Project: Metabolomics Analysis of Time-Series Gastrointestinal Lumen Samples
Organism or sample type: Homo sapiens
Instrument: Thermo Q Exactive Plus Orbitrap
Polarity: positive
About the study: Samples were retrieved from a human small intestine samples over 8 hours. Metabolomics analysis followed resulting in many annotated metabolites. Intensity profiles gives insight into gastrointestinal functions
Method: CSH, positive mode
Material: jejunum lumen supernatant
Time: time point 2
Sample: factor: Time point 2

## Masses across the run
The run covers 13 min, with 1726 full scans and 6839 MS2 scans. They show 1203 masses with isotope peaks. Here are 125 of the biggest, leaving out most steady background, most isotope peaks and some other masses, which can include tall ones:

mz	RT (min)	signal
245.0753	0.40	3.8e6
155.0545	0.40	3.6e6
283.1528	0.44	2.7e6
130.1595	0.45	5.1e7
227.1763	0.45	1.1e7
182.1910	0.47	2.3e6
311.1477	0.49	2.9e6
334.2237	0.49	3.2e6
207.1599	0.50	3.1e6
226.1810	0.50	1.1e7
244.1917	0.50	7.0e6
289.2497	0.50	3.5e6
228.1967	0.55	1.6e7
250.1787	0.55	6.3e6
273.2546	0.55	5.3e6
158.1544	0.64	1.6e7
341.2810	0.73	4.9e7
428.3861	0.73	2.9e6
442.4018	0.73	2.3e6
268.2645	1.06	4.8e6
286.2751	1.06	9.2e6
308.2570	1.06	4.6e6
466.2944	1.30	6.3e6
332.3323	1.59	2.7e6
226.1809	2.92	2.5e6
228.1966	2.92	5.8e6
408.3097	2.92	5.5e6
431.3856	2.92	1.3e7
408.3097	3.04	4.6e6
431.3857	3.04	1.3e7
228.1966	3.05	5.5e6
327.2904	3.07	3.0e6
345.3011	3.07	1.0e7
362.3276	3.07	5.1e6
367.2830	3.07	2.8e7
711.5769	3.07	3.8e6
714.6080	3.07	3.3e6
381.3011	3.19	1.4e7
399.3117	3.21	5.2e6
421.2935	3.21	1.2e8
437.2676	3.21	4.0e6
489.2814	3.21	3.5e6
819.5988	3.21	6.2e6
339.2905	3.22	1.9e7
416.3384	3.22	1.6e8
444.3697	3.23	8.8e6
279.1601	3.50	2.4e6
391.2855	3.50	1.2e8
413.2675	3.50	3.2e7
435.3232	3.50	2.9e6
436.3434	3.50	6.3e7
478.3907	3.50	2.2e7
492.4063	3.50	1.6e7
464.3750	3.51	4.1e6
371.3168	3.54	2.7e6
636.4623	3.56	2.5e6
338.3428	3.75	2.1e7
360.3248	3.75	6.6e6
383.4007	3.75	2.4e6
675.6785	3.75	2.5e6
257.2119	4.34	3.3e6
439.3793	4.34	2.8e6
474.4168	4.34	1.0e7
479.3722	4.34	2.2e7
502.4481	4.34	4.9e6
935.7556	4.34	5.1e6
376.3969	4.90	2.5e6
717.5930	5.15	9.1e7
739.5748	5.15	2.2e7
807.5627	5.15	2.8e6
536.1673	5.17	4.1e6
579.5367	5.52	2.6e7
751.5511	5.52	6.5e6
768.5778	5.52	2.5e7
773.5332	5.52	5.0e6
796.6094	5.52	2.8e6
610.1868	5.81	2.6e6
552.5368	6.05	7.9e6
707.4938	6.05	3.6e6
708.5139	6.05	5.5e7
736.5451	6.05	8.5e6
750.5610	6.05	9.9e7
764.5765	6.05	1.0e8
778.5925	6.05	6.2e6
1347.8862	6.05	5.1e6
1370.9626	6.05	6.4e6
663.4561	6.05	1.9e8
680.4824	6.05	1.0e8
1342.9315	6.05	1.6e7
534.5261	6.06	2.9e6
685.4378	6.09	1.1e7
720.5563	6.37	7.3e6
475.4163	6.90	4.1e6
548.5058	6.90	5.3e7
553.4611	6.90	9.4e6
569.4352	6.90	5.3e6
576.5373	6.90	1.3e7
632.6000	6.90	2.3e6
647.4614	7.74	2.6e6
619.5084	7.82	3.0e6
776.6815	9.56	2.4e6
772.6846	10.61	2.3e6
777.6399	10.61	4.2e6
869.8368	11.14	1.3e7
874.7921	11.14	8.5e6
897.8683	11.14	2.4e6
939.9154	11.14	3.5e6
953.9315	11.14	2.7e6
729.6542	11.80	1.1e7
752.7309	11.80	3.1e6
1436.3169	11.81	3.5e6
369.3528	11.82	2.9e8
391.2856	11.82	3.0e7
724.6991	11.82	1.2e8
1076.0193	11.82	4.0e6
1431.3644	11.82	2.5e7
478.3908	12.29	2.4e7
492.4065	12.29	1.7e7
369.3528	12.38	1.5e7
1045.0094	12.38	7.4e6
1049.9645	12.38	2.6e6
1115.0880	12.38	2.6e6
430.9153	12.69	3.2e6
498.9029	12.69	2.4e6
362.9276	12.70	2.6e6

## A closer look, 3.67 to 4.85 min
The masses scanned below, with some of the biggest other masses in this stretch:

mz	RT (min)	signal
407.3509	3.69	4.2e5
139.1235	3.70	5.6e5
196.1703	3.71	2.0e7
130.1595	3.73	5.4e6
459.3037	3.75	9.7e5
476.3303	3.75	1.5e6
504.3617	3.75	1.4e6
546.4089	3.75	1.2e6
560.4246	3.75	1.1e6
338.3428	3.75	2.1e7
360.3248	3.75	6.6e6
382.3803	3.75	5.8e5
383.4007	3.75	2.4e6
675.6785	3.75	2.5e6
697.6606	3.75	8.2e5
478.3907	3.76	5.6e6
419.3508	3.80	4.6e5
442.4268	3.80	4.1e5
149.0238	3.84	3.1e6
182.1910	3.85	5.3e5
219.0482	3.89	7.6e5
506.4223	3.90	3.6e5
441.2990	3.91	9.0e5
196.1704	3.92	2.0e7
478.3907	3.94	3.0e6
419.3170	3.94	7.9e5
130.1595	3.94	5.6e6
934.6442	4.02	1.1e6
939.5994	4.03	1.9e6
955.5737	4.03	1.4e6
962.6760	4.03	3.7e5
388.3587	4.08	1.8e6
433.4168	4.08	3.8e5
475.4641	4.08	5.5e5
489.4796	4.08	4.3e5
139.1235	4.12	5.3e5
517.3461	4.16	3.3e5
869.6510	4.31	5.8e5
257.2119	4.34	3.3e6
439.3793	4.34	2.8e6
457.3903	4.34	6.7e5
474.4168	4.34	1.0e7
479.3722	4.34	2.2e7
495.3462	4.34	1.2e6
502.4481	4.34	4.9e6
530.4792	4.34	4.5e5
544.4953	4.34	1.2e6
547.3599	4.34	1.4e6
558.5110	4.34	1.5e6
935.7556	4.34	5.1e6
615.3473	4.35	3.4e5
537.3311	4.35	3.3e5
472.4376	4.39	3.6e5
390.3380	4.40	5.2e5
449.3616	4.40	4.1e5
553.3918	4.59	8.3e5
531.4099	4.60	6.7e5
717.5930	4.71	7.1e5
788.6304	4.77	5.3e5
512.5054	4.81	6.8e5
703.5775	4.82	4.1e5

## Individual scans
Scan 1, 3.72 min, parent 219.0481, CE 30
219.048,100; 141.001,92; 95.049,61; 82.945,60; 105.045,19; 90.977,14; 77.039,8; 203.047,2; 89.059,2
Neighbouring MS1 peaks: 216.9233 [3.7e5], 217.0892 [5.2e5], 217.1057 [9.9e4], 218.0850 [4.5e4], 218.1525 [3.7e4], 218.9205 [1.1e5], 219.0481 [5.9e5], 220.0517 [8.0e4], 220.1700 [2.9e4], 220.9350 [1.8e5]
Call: C12H10O2S, seen as [M+H]+; assigned to Diphenylsulfone, O=S(=O)(c1ccccc1)c1ccccc1. Confidence 0.91.
Ranked candidates for C12H10O2S [M+H]+: Diphenylsulfone, O=S(=O)(c1ccccc1)c1ccccc1, p=91%; something else, p=9%
Peak formulas, by exact mass: 77.039 C6H5+ phenyl; 95.049 C6H7O+ (C6H4OS lost); 141.001 C6H5O2S+ from *S(=O)(=O)c1ccccc1; 219.048 C12H11O2S+ (precursor)

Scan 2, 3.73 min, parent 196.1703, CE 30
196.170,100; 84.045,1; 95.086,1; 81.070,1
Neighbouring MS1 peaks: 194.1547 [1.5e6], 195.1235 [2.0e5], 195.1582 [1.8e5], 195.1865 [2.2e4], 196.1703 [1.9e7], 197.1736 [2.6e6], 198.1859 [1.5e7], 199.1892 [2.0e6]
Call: Composition C12H22NO+; not identified further. Confidence 1.00.
Peak formulas, by exact mass: 81.070 C6H9+ (C6H13NO lost); 84.045 C4H6NO+ (C8H16 lost); 95.086 C7H11+ (C5H11NO lost); 196.170 C12H22NO+ (precursor)

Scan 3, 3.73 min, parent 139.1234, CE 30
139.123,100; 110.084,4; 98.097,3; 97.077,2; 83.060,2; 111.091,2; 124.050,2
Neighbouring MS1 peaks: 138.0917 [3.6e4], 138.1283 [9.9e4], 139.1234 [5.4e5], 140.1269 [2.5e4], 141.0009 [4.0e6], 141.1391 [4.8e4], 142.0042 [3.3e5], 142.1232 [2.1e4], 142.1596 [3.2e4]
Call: Composition C8H15N2+; not identified further. Confidence 0.99.
Peak formulas, by exact mass: 83.060 C4H7N2+ (C4H8 lost); 97.077 C5H9N2+ (C3H6 lost); 98.097 C6H12N+ (C2H3N lost); 111.091 C6H11N2+ (C2H4 lost); 139.123 C8H15N2+ (precursor)

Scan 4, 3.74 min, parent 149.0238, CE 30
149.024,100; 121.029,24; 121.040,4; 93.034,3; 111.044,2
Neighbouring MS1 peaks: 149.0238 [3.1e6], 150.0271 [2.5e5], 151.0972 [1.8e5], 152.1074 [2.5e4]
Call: Composition C8H5O3+; not identified further. May be an in-source fragment. Confidence 1.00.
Peak formulas, by exact mass: 93.034 C6H5O+ (C2O2 lost); 121.029 C7H5O2+ (CO lost); 149.024 C8H5O3+ (precursor)

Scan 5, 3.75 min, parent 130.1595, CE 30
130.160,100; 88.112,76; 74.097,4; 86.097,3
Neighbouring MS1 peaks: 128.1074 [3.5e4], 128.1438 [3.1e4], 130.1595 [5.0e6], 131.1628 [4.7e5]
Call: Composition C8H20N+; not identified further. Confidence 1.00.
Peak formulas, by exact mass: 74.097 C4H12N+ (C4H8 lost); 88.112 C5H14N+ (C3H6 lost); 130.160 C8H20N+ (precursor)

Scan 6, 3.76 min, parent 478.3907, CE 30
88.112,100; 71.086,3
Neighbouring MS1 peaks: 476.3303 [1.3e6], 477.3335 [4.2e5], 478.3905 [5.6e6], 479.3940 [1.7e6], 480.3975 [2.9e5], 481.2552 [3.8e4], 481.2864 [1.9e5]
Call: Composition C29H52NO4+; not identified further. Confidence 0.90.
Peak formulas, by exact mass: 88.112 C5H14N+

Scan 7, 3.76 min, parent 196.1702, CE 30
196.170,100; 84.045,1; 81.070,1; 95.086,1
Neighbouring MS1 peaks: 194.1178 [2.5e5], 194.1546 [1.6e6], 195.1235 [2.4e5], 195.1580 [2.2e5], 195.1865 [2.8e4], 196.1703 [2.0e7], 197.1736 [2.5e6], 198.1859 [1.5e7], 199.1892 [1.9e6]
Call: Composition C12H22NO+; not identified further. Confidence 1.00.
Peak formulas, by exact mass: 81.070 C6H9+ (C6H13NO lost); 84.045 C4H6NO+ (C8H16 lost); 95.086 C7H11+ (C5H11NO lost); 196.170 C12H22NO+ (precursor)

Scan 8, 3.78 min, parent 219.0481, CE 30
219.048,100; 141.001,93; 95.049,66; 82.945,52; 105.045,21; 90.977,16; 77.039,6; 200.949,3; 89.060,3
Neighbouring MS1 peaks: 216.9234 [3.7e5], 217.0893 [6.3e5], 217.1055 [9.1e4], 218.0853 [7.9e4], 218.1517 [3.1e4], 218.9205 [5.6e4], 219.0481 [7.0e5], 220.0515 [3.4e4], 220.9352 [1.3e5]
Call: C12H10O2S, seen as [M+H]+; assigned to Diphenylsulfone, O=S(=O)(c1ccccc1)c1ccccc1. Confidence 0.91.
Ranked candidates for C12H10O2S [M+H]+: Diphenylsulfone, O=S(=O)(c1ccccc1)c1ccccc1, p=91%; something else, p=9%
Peak formulas, by exact mass: 77.039 C6H5+ phenyl; 95.049 C6H7O+ (C6H4OS lost); 141.001 C6H5O2S+ from *S(=O)(=O)c1ccccc1; 219.048 C12H11O2S+ (precursor)

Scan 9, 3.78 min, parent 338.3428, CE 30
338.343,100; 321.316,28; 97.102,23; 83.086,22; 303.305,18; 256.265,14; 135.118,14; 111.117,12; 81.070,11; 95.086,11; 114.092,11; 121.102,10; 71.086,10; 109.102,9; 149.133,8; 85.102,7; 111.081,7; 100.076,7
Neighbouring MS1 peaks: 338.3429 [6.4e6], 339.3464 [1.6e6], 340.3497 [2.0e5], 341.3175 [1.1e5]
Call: Composition C22H44NO+; not identified further. May be an in-source fragment. Confidence 1.00.
Peak formulas, by exact mass: 71.086 C5H11+; 81.070 C6H9+; 83.086 C6H11+; 85.102 C6H13+; 95.086 C7H11+; 97.102 C7H13+; 100.076 C5H10NO+; 109.102 C8H13+; 111.081 C7H11O+; 111.117 C8H15+; 114.092 C6H12NO+; 121.102 C9H13+; 135.118 C10H15+; 149.133 C11H17+; 256.265 C16H34NO+ (C6H10 lost); 303.305 C22H39+ (H2O + NH3 lost); 321.316 C22H41O+ (NH3 lost); 338.343 C22H44NO+ (precursor)

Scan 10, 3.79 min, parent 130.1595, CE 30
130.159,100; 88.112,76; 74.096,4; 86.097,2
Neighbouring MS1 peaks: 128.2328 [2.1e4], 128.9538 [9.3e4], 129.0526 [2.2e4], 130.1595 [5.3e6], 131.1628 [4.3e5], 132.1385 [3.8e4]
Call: Composition C8H20N+; not identified further. Confidence 1.00. Likely class: Organonitrogen compounds.
Peak formulas, by exact mass: 74.096 C4H12N+ (C4H8 lost); 88.112 C5H14N+ (C3H6 lost); 130.159 C8H20N+ (precursor)

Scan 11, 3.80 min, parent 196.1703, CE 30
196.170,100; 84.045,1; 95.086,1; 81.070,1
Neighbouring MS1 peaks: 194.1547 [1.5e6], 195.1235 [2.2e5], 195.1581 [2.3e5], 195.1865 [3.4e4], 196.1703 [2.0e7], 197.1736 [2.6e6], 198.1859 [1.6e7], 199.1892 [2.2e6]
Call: Composition C12H22NO+; not identified further. Confidence 1.00.
Peak formulas, by exact mass: 81.070 C6H9+ (C6H13NO lost); 84.045 C4H6NO+ (C8H16 lost); 95.086 C7H11+ (C5H11NO lost); 196.170 C12H22NO+ (precursor)

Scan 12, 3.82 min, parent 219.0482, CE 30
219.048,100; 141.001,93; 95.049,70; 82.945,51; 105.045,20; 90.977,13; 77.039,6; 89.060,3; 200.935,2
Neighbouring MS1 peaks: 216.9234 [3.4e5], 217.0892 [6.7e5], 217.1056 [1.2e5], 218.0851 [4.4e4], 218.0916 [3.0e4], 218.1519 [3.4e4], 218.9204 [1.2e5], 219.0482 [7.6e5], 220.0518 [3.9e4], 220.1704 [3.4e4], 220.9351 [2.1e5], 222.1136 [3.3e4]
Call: C12H10O2S, seen as [M+H]+; assigned to Diphenylsulfone, O=S(=O)(c1ccccc1)c1ccccc1. Confidence 0.91.
Ranked candidates for C12H10O2S [M+H]+: Diphenylsulfone, O=S(=O)(c1ccccc1)c1ccccc1, p=91%; something else, p=9%
Peak formulas, by exact mass: 77.039 C6H5+ phenyl; 95.049 C6H7O+ (C6H4OS lost); 141.001 C6H5O2S+ from *S(=O)(=O)c1ccccc1; 219.048 C12H11O2S+ (precursor)

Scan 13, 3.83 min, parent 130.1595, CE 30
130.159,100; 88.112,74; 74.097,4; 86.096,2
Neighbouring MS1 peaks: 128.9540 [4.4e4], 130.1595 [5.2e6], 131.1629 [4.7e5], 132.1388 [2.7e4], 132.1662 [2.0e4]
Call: Composition C8H20N+; not identified further. Confidence 1.00. Likely class: Organonitrogen compounds.
Peak formulas, by exact mass: 74.097 C4H12N+ (C4H8 lost); 88.112 C5H14N+ (C3H6 lost); 130.159 C8H20N+ (precursor)

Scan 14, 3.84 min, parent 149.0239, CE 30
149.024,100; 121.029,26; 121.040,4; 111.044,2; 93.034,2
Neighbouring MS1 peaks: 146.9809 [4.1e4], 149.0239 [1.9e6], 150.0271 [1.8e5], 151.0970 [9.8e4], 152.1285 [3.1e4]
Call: Composition C8H5O3+; not identified further. May be an in-source fragment. Confidence 1.00.
Peak formulas, by exact mass: 93.034 C6H5O+ (C2O2 lost); 121.029 C7H5O2+ (CO lost); 149.024 C8H5O3+ (precursor)

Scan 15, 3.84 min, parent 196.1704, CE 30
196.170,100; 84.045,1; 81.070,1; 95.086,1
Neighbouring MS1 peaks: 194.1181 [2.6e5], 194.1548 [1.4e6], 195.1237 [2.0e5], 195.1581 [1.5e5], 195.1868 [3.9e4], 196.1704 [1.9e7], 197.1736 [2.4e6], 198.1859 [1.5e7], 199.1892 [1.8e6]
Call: Composition C12H22NO+; not identified further. Confidence 1.00.
Peak formulas, by exact mass: 81.070 C6H9+ (C6H13NO lost); 84.045 C4H6NO+ (C8H16 lost); 95.086 C7H11+ (C5H11NO lost); 196.170 C12H22NO+ (precursor)

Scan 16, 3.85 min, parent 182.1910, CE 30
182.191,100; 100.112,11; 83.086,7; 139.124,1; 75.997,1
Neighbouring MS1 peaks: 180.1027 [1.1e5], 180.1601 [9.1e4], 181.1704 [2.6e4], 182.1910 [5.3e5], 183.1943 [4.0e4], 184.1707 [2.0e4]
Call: Composition C12H24N+; not identified further. Confidence 1.00.
Peak formulas, by exact mass: 83.086 C6H11+ (C6H13N lost); 100.112 C6H14N+ (C6H10 lost); 182.191 C12H24N+ (precursor)

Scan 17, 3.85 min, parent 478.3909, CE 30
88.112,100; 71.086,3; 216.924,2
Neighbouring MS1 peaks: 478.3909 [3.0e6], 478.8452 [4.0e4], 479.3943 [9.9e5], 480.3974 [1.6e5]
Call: Composition C29H52NO4+; not identified further. Confidence 0.91.
Peak formulas, by exact mass: 88.112 C5H14N+

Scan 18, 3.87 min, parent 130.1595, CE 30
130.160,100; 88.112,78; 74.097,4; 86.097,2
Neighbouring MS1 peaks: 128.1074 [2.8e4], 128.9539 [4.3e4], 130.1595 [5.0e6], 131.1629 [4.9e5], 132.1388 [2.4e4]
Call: Composition C8H20N+; not identified further. Confidence 1.00.
Peak formulas, by exact mass: 74.097 C4H12N+ (C4H8 lost); 88.112 C5H14N+ (C3H6 lost); 130.160 C8H20N+ (precursor)

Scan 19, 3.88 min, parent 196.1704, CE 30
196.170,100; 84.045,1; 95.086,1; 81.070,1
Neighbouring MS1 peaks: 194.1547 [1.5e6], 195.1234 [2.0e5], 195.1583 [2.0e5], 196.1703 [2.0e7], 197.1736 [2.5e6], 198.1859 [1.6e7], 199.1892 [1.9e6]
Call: Composition C12H22NO+; not identified further. Confidence 1.00.
Peak formulas, by exact mass: 81.070 C6H9+ (C6H13NO lost); 84.045 C4H6NO+ (C8H16 lost); 95.086 C7H11+ (C5H11NO lost); 196.170 C12H22NO+ (precursor)

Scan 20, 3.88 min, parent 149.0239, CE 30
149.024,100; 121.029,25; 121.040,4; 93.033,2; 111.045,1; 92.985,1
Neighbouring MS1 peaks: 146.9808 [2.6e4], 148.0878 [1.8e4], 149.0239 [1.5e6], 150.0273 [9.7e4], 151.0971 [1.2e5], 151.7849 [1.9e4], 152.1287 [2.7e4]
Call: Composition C8H5O3+; not identified further. May be an in-source fragment. Confidence 1.00.
Peak formulas, by exact mass: 93.033 C6H5O+ (C2O2 lost); 121.029 C7H5O2+ (CO lost); 149.024 C8H5O3+ (precursor)

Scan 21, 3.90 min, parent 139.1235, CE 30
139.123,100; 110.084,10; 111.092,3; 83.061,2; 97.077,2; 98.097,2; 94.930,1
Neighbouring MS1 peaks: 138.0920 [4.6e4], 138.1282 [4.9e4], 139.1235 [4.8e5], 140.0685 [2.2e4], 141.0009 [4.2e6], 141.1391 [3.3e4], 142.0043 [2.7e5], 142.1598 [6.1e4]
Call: Ion C8H15N2+, likely [M+H]+ of C8H14N2; structure open. Confidence 0.71.
Peak formulas, by exact mass: 83.061 C4H7N2+ (C4H8 lost); 97.077 C5H9N2+ (C3H6 lost); 98.097 C6H12N+ (C2H3N lost); 111.092 C6H11N2+ (C2H4 lost); 139.123 C8H15N2+ (precursor)

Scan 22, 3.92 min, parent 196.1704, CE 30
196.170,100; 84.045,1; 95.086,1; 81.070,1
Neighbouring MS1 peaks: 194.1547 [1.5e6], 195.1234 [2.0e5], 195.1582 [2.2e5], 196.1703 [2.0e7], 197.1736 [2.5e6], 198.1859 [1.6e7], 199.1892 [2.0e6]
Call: Composition C12H22NO+; not identified further. Confidence 1.00.
Peak formulas, by exact mass: 81.070 C6H9+ (C6H13NO lost); 84.045 C4H6NO+ (C8H16 lost); 95.086 C7H11+ (C5H11NO lost); 196.170 C12H22NO+ (precursor)

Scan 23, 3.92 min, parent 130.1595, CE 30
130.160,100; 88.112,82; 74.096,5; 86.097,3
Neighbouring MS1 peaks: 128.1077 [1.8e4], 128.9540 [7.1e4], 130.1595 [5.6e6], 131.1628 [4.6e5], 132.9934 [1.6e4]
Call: Composition C8H20N+; not identified further. Confidence 1.00.
Peak formulas, by exact mass: 74.096 C4H12N+ (C4H8 lost); 88.112 C5H14N+ (C3H6 lost); 130.160 C8H20N+ (precursor)

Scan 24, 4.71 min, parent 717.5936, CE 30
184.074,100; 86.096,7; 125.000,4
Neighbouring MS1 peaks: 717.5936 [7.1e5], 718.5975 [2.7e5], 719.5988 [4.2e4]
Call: [M+H]+ of SM 35:1;O2, C40H81N2O6P. Confidence 0.97.
Peak formulas, by exact mass: 86.096 C5H12N+; 125.000 C2H6O4P+; 184.074 C5H15NO4P+

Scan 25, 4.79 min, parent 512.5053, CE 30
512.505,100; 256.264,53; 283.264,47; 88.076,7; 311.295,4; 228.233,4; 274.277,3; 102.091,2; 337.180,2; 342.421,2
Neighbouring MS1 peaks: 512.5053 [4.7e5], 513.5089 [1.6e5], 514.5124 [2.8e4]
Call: Composition C32H66NO3+; not identified further. Confidence 0.99.
Peak formulas, by exact mass: 88.076 C4H10NO+; 102.091 C5H12NO+; 228.233 C14H30NO+; 256.264 C16H34NO+; 283.264 C18H35O2+; 311.295 C20H39O2+; 512.505 C32H66NO3+ (precursor)

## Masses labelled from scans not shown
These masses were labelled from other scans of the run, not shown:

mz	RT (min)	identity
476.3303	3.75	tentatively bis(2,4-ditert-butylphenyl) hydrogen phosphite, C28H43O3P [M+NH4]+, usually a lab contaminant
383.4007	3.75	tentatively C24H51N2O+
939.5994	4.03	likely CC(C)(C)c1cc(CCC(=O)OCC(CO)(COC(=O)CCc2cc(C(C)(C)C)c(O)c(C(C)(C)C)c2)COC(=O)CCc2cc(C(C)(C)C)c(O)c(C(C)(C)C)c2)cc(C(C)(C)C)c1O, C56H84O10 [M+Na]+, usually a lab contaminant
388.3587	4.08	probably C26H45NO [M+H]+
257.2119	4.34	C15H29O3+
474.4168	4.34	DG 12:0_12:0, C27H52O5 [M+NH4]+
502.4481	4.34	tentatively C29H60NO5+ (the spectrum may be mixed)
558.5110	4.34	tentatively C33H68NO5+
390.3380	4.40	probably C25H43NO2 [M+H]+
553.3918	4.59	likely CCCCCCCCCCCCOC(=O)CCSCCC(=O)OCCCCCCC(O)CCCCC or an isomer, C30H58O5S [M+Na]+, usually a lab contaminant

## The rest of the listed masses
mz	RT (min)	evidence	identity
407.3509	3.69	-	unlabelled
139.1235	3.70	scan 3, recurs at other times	C8H15N2+ (perhaps background, or a peak's tail)
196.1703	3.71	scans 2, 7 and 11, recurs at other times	C12H22NO+ (perhaps background, or a peak's tail)
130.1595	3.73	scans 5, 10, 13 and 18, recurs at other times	C8H20N+ (perhaps background, or a peak's tail)
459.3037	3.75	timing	probably [M+H]+ of the molecule that gives 476.3303 (C28H43O3P), usually a lab contaminant
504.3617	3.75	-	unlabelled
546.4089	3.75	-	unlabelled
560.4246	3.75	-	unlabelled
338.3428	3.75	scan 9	C22H44NO+, which with 360.3248, 675.6785 and 697.6606 fits [M+H]+ of C22H43NO
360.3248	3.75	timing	probably [M+Na]+ of the molecule that gives 338.3428 (C22H43NO)
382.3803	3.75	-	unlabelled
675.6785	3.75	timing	probably [2M+H]+ of the molecule that gives 338.3428 (C22H43NO)
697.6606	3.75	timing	probably [2M+Na]+ of the molecule that gives 338.3428 (C22H43NO)
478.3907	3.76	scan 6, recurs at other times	C29H52NO4+ (perhaps background, or a peak's tail)
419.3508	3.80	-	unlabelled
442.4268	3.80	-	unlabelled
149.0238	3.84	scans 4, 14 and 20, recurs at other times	C8H5O3+ (perhaps background, or a peak's tail)
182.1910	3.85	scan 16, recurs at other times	C12H24N+ (perhaps background, or a peak's tail)
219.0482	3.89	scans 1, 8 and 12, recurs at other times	Diphenylsulfone, C12H10O2S [M+H]+, usually a lab contaminant (perhaps background, or a peak's tail)
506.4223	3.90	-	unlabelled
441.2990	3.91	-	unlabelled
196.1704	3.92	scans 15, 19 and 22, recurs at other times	C12H22NO+ (perhaps background, or a peak's tail)
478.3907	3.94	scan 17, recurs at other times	C29H52NO4+ (perhaps background, or a peak's tail)
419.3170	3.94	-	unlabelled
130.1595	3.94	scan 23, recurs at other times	C8H20N+ (perhaps background, or a peak's tail)
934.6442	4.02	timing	probably [M+NH4]+ of the molecule that gives 939.5994 (C56H84O10), usually a lab contaminant
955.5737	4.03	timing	probably [M+K]+ of the molecule that gives 939.5994 (C56H84O10), usually a lab contaminant
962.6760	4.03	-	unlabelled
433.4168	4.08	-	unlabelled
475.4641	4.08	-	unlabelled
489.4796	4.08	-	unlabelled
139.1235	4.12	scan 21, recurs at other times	probably C8H14N2 [M+H]+ (perhaps background, or a peak's tail)
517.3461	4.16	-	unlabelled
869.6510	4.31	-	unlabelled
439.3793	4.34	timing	probably [M+H-H2O]+ of the molecule that gives 474.4168 (DG 12:0_12:0)
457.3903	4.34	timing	probably [M+H]+ of the molecule that gives 474.4168 (DG 12:0_12:0)
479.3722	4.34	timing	probably [M+Na]+ of the molecule that gives 474.4168 (DG 12:0_12:0)
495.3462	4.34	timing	probably [M+K]+ of the molecule that gives 474.4168 (DG 12:0_12:0)
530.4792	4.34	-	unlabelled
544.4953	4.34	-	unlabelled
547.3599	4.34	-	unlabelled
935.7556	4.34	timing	probably [2M+Na]+ of the molecule that gives 474.4168 (DG 12:0_12:0)
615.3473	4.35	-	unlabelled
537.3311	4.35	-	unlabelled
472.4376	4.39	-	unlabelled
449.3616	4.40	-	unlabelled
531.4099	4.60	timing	probably [M+H]+ of the molecule that gives 553.3918 (likely CCCCCCCCCCCCOC(=O)CCSCCC(=O)OCCCCCCC(O)CCCCC or an isomer), usually a lab contaminant
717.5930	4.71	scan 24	SM 35:1;O2, C40H81N2O6P [M+H]+
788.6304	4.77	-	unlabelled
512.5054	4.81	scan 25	C32H66NO3+
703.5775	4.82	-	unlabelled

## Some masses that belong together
- At 3.75 min, 2 masses probably come from one molecule, tentatively bis(2,4-ditert-butylphenyl) hydrogen phosphite (C28H43O3P), usually a lab contaminant: 476.3303 [M+NH4]+ and 459.3037 [M+H]+.
- At 3.75 min, 4 masses probably come from one molecule, C22H43NO: 338.3428 [M+H]+, 360.3248 [M+Na]+, 675.6785 [2M+H]+ and 697.6606 [2M+Na]+.
- At 4.03 min, 3 masses probably come from one molecule, likely CC(C)(C)c1cc(CCC(=O)OCC(CO)(COC(=O)CCc2cc(C(C)(C)C)c(O)c(C(C)(C)C)c2)COC(=O)CCc2cc(C(C)(C)C)c(O)c(C(C)(C)C)c2)cc(C(C)(C)C)c1O (C56H84O10), usually a lab contaminant: 939.5994 [M+Na]+, 934.6442 [M+NH4]+ and 955.5737 [M+K]+.
- At 4.34 min, 6 masses probably come from one molecule, DG 12:0_12:0 (C27H52O5): 474.4168 [M+NH4]+, 457.3903 [M+H]+, 479.3722 [M+Na]+, 495.3462 [M+K]+, 439.3793 [M+H-H2O]+ and 935.7556 [2M+Na]+.
- At 4.59 min, 2 masses probably come from one molecule, likely CCCCCCCCCCCCOC(=O)CCSCCC(=O)OCCCCCCC(O)CCCCC or an isomer (C30H58O5S), usually a lab contaminant: 553.3918 [M+Na]+ and 531.4099 [M+H]+.